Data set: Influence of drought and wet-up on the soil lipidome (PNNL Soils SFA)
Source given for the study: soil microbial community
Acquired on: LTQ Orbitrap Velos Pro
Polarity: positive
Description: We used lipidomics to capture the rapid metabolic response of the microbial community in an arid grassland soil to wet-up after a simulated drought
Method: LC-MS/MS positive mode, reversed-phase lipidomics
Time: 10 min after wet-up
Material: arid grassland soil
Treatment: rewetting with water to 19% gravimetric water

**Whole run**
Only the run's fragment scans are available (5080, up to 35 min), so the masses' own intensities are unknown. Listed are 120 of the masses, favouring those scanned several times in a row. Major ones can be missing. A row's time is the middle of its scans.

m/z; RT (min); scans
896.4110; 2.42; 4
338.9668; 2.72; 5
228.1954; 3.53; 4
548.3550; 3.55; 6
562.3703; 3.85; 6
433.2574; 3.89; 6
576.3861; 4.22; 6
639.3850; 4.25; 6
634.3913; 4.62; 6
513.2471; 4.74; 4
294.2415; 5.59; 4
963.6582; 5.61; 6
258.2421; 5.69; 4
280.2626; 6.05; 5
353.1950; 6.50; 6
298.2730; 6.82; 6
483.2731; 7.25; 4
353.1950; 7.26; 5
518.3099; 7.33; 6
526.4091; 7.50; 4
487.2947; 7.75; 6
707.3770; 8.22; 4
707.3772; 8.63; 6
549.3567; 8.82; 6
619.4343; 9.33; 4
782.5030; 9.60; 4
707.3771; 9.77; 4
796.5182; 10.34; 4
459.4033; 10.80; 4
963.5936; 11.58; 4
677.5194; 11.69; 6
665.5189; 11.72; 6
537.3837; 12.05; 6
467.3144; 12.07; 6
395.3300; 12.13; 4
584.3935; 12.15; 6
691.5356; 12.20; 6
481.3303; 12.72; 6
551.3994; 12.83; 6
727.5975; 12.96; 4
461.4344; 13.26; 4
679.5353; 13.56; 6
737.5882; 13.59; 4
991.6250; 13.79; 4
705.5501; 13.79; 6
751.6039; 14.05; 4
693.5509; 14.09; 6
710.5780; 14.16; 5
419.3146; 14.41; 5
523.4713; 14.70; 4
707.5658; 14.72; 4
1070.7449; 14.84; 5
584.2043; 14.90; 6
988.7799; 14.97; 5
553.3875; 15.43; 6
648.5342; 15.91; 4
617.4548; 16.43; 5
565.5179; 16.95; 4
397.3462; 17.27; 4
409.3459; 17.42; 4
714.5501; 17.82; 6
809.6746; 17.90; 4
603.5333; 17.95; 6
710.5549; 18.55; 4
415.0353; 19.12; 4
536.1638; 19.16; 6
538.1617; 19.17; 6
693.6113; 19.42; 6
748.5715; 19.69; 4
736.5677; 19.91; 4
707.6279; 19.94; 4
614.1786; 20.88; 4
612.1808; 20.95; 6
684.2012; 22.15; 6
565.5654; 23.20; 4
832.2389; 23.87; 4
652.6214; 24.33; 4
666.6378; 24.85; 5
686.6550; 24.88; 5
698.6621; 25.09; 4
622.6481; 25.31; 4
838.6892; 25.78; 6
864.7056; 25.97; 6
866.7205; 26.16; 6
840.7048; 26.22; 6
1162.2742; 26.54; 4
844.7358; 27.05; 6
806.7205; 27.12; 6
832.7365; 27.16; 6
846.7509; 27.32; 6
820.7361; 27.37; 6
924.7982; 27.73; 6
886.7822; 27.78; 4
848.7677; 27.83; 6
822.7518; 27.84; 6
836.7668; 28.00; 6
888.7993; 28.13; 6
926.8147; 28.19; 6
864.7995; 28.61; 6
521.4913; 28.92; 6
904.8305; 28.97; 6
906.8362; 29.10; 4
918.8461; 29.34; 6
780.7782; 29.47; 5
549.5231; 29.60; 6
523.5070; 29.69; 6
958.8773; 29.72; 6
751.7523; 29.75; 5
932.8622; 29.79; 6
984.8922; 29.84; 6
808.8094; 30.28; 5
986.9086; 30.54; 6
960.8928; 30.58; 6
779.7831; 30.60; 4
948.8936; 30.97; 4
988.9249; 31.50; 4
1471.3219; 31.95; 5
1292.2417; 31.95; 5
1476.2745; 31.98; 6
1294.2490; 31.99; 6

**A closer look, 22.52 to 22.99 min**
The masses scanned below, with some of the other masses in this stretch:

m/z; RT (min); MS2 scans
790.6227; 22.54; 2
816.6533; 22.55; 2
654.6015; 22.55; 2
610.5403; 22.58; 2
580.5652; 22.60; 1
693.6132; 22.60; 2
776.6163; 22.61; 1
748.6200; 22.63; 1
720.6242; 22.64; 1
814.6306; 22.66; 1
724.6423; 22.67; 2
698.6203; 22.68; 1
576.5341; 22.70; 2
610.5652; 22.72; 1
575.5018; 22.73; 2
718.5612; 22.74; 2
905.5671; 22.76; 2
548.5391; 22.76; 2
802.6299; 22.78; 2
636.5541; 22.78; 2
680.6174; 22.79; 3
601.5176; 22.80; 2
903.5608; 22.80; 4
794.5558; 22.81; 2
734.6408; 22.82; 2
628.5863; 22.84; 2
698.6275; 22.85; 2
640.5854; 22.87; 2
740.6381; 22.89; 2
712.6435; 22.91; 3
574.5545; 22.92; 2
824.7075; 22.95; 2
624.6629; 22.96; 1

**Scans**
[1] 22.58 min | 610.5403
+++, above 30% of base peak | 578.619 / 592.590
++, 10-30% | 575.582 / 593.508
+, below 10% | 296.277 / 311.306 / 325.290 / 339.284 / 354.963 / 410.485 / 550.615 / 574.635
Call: Likely inorganic or metal-containing ion. Estimated probability 0.65.

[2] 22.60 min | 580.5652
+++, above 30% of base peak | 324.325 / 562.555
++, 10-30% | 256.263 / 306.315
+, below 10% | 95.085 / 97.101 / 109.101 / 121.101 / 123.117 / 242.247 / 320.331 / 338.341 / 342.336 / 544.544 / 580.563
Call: A weak lead: Cer 37:1;O2, C37H73NO3, [M+H]+. Estimated probability 0.54.
Fragment ions:
256.263 = C16H34NO+
306.315 = C21H40N+
324.325 = C21H42NO+
342.336 = C21H44NO2+
544.544 = C37H70NO+
562.555 = C37H72NO2+
580.563 = precursor

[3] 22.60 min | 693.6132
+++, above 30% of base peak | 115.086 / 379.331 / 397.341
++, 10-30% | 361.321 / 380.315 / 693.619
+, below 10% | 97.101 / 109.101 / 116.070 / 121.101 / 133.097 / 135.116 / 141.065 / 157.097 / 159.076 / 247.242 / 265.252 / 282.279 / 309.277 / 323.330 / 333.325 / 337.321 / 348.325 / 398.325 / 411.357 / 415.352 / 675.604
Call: Ion C42H81N2O5+, likely [M+H]+ of C42H80N2O5; structure open. Estimated probability 0.96. Class: Carboxylic acids and derivatives.
Fragment ions:
115.086 = C5H11N2O+
116.070 = C5H10NO2+
133.097 = C5H13N2O2+
159.076 = C6H11N2O3+
265.252 = C18H33O+
361.321 = C23H41N2O+
379.331 = C23H43N2O2+
380.315 = C23H42NO3+
397.341 = C23H45N2O3+
411.357 = C24H47N2O3+
415.352 = C23H47N2O4+
693.619 = precursor
Candidates for C42H80N2O5 [M+H]+, with the chance of each:
0.24 CCCCCCCCCCCCCCCC(CC(=O)NC(CCCN)C(=O)O)OC(=O)CCCCCCCCCC1CC1CCCCCC
0.03 CCCCCCCCCC=CCCCCCCCC(=O)OC(CCCCCCCCC)CCCCCCCC(=O)NC(CCCN)C(=O)O
0.03 CCCCCCCCC=CCCCCCCCCC(=O)OC(CCCCCCCCCCCCCCC)CC(=O)NC(CCCN)C(=O)O (in silico)
0.70 none of these

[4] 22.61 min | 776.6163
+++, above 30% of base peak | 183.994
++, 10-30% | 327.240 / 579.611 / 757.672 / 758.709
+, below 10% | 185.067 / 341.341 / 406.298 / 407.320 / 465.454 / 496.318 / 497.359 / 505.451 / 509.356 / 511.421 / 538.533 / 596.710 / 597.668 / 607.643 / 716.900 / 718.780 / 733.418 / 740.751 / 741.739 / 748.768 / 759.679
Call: Best ion formula, uncertain: C43H87NO8P+. This scan alone may not settle the call.

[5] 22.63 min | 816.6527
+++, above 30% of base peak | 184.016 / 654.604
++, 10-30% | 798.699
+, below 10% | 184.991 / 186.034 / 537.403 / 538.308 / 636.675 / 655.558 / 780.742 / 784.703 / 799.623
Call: Best ion formula, uncertain: C46H90NO10+.

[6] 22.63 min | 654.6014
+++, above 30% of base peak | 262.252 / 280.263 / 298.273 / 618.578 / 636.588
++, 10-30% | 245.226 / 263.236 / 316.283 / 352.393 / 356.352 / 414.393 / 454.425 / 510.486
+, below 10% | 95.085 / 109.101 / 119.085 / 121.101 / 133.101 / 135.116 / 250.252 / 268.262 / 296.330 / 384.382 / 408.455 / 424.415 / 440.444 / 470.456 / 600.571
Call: Ion formula C40H80NO5+; adduct and structure open. Estimated probability 1.00.
Fragment ions:
95.085 = C7H11+
109.101 = C8H13+
119.085 = C9H11+
121.101 = C9H13+
133.101 = C10H13+
135.116 = C10H15+
245.226 = C18H29+
250.252 = C17H32N+
262.252 = C18H32N+
263.236 = C18H31O+
268.262 = C17H34NO+
280.263 = C18H34NO+
296.330 = C20H42N+
298.273 = C18H36NO2+
316.283 = C18H38NO3+
352.393 = C24H50N+
356.352 = C22H46NO2+
384.382 = C24H50NO2+
408.455 = C28H58N+
414.393 = C25H52NO3+
424.415 = C27H54NO2+
440.444 = C28H58NO2+
454.425 = C28H56NO3+
470.456 = C29H60NO3+
510.486 = C32H64NO3+
600.571 = C40H74NO2+
618.578 = C40H76NO3+

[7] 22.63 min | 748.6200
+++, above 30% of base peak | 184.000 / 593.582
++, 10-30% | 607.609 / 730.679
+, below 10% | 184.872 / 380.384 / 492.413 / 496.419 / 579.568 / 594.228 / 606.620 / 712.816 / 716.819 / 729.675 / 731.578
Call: [M+H]+ of PC O-34:0, C42H86NO7P. This scan alone may not settle the call. Estimated probability 0.92.
Fragment ions:
184.000 = C3H7NO6P+

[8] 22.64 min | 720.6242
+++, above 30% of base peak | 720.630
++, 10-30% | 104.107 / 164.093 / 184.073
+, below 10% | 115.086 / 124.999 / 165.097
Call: Small ions: 164.093 C7H10N5+, 115.086 C5H11N2O+, 104.107 C5H14NO+. Commonly read as 104.107 (choline), though other structures fit.

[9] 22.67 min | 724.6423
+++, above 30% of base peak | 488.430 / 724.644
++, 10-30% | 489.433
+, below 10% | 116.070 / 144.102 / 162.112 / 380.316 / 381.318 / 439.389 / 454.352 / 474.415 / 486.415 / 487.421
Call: Formula candidates: C44H86NO6+ 0.90. Under C44H86NO6+: fragments: 488.430 C28H58NO5+, 486.415 C28H56NO5+, 380.316 C23H42NO3+.

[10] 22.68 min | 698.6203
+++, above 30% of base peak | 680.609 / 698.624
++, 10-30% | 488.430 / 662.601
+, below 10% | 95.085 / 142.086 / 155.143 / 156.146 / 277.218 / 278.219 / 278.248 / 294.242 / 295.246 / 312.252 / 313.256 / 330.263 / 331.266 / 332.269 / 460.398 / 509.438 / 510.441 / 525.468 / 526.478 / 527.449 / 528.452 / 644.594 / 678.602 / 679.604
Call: Likely inorganic or metal-containing ion. This scan alone may not settle the call. Estimated probability 0.78.

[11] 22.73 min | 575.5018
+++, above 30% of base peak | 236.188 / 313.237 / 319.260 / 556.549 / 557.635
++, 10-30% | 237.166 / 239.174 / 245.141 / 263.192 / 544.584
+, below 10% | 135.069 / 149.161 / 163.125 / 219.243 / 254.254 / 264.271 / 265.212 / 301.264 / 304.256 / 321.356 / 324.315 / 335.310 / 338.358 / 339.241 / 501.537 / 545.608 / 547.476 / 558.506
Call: Ion formula C37H67O4+; adduct and structure open. This scan alone may not settle the call. Some main peaks are unassigned, so the spectrum may be mixed.

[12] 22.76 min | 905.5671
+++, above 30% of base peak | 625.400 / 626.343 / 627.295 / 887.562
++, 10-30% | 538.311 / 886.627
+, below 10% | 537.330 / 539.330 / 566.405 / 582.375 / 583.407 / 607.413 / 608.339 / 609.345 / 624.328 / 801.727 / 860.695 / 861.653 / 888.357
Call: Best ion formula, uncertain: C55H75N4O7+. The selected precursor is its M+2 isotope peak. Estimated probability 0.69.

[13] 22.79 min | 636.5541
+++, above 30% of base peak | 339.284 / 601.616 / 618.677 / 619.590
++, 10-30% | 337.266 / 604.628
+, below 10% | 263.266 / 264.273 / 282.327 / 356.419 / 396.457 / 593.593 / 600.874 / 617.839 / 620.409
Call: Best ion formula, uncertain: C39H74NO5+. Some main peaks are unassigned, so the spectrum may be mixed.

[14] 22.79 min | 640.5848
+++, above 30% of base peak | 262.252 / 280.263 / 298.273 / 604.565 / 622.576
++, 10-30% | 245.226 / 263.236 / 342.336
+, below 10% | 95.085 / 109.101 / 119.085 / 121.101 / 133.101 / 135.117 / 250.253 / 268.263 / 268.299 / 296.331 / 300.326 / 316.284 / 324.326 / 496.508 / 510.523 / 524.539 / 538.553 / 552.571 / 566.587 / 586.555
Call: A weak lead: Cer 39:1;O4, C39H77NO5, [M+H]+. Estimated probability 0.59.
Fragment ions:
95.085 = C7H11+
119.085 = C9H11+
133.101 = C10H13+
245.226 = C18H29+
250.253 = C17H32N+
262.252 = C18H32N+
263.236 = C18H31O+
280.263 = C18H34NO+
296.331 = C20H42N+
298.273 = C18H36NO2+
300.326 = C19H42NO+
316.284 = C18H38NO3+
342.336 = C21H44NO2+
510.523 = C33H68NO2+
524.539 = C34H70NO2+
538.553 = C35H72NO2+
586.555 = C39H72NO2+
604.565 = C39H74NO3+
622.576 = C39H76NO4+

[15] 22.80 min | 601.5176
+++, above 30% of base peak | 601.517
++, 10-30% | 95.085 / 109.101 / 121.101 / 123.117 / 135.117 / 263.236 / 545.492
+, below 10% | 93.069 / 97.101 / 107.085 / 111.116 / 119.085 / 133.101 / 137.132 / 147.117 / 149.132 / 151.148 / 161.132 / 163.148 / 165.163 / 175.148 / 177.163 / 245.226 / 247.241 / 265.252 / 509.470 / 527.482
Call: Ion C39H69O4+, likely [M+H-H2O]+ of C39H70O5; structure open. Estimated probability 0.85.
Fragment ions:
93.069 = C7H9+
95.085 = C7H11+
97.101 = C7H13+
107.085 = C8H11+
109.101 = C8H13+
111.116 = C8H15+
119.085 = C9H11+
121.101 = C9H13+
123.117 = C9H15+
133.101 = C10H13+
135.117 = C10H15+
137.132 = C10H17+
147.117 = C11H15+
149.132 = C11H17+
151.148 = C11H19+
161.132 = C12H17+
163.148 = C12H19+
165.163 = C12H21+
175.148 = C13H19+
177.163 = C13H21+
245.226 = C18H29+
247.241 = C18H31+
263.236 = C18H31O+
265.252 = C18H33O+
509.470 = C36H61O+
527.482 = C36H63O2+
545.492 = C36H65O3+
601.517 = precursor

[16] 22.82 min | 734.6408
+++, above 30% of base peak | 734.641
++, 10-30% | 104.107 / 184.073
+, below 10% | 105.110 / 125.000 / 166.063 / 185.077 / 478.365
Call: A weak lead: PC O-34:0, C42H88NO6P, [M+H]+. Estimated probability 0.57.
Fragment ions:
104.107 = C5H14NO+
184.073 = C5H15NO4P+
734.641 = precursor

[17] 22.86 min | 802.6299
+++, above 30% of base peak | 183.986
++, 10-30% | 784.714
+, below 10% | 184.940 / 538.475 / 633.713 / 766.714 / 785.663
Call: Best ion formula, uncertain: C45H89NO8P+. This scan alone may not settle the call.

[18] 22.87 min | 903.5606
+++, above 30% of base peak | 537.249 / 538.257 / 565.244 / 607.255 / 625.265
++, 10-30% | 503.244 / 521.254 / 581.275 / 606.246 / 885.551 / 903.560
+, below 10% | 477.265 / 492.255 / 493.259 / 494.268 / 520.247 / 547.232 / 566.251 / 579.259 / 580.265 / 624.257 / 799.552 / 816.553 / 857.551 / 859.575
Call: Tentatively C=Cc1c(C)c2cc3nc(c4c5nc(cc6[nH]c(cc1[nH]2)c(C)c6CC)C(C)=C5C(=O)OC4(O)C(=O)OC)C(CCC(=O)OCC=C(C)CCCC(C)CCCC(C)CCCC(C)C)C3C or a related isomer (C55H74N4O7, [M+H]+). Estimated probability 0.63. Class: Tetrapyrroles and derivatives.
Fragment ions:
537.249 = C32H33N4O4+
538.257 = C34H36NO5+
547.232 = C33H31N4O4+
565.244 = C33H33N4O5+
581.275 = C34H37N4O5+
606.246 = C37H36NO7+
607.255 = C35H35N4O6+
625.265 = C35H37N4O7+
885.551 = C55H73N4O6+
903.560 = precursor

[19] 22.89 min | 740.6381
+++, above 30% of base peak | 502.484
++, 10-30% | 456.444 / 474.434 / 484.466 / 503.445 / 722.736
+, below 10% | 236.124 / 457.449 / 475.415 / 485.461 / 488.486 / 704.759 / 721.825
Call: Ion formula C44H86NO7+; adduct and structure open. This scan alone may not settle the call.

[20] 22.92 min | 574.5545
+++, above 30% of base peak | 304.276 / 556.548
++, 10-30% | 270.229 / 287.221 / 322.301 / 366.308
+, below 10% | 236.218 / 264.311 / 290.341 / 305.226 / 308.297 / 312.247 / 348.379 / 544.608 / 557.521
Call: Best ion formula, uncertain: C38H72NO2+. This scan alone may not settle the call.

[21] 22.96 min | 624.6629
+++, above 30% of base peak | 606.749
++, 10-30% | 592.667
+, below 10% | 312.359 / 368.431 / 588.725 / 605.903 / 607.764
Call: Likely inorganic or metal-containing ion. This scan alone may not settle the call. Estimated probability 0.78.

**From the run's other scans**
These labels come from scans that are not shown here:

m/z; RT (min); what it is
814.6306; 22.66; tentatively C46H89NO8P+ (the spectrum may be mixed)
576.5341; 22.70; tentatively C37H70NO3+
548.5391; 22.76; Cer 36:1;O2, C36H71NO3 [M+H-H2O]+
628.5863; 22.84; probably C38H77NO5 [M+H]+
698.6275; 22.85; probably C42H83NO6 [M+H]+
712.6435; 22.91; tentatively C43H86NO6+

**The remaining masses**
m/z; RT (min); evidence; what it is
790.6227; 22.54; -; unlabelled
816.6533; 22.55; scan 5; tentatively C46H90NO10+
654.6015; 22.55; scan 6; C40H80NO5+
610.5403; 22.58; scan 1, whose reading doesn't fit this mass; unlabelled
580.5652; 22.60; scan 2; tentatively Cer 37:1;O2, C37H73NO3 [M+H]+
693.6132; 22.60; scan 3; probably C42H80N2O5 [M+H]+
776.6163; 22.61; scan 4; tentatively C43H87NO8P+
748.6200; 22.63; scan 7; likely PC O-34:0, C42H86NO7P [M+H]+
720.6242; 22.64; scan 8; unlabelled
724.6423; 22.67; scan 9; unlabelled
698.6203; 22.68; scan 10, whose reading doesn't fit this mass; unlabelled
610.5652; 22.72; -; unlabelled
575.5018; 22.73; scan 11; probably C37H67O4+ (the spectrum may be mixed)
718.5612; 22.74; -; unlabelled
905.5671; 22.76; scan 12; perhaps an isotope peak of C55H75N4O7+
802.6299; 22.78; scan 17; tentatively C45H89NO8P+
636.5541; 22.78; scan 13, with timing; probably [M+NH4]+ of the molecule that gives 601.5176 (C39H70O5)
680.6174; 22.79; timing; probably [M+H-H2O]+ of the molecule that gives 698.6275 (C42H83NO6)
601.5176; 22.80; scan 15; probably C39H70O5 [M+H-H2O]+
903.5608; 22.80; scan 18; tentatively C=Cc1c(C)c2cc3nc(c4c5nc(cc6[nH]c(cc1[nH]2)c(C)c6CC)C(C)=C5C(=O)OC4(O)C(=O)OC)C(CCC(=O)OCC=C(C)CCCC(C)CCCC(C)CCCC(C)C)C3C or an isomer, C55H74N4O7 [M+H]+
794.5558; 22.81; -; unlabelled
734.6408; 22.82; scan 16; tentatively PC O-34:0, C42H88NO6P [M+H]+
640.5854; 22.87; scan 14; tentatively Cer 39:1;O4, C39H77NO5 [M+H]+
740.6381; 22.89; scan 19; probably C44H86NO7+
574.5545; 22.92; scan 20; tentatively C38H72NO2+
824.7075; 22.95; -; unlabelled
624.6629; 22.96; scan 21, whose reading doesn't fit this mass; unlabelled

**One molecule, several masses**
- At 22.80 min, 2 masses probably come from one molecule, C39H70O5: 601.5176 [M+H-H2O]+ and 636.5541 [M+NH4]+.
- At 22.85 min, 2 masses probably come from one molecule, C42H83NO6: 698.6275 [M+H]+ and 680.6174 [M+H-H2O]+.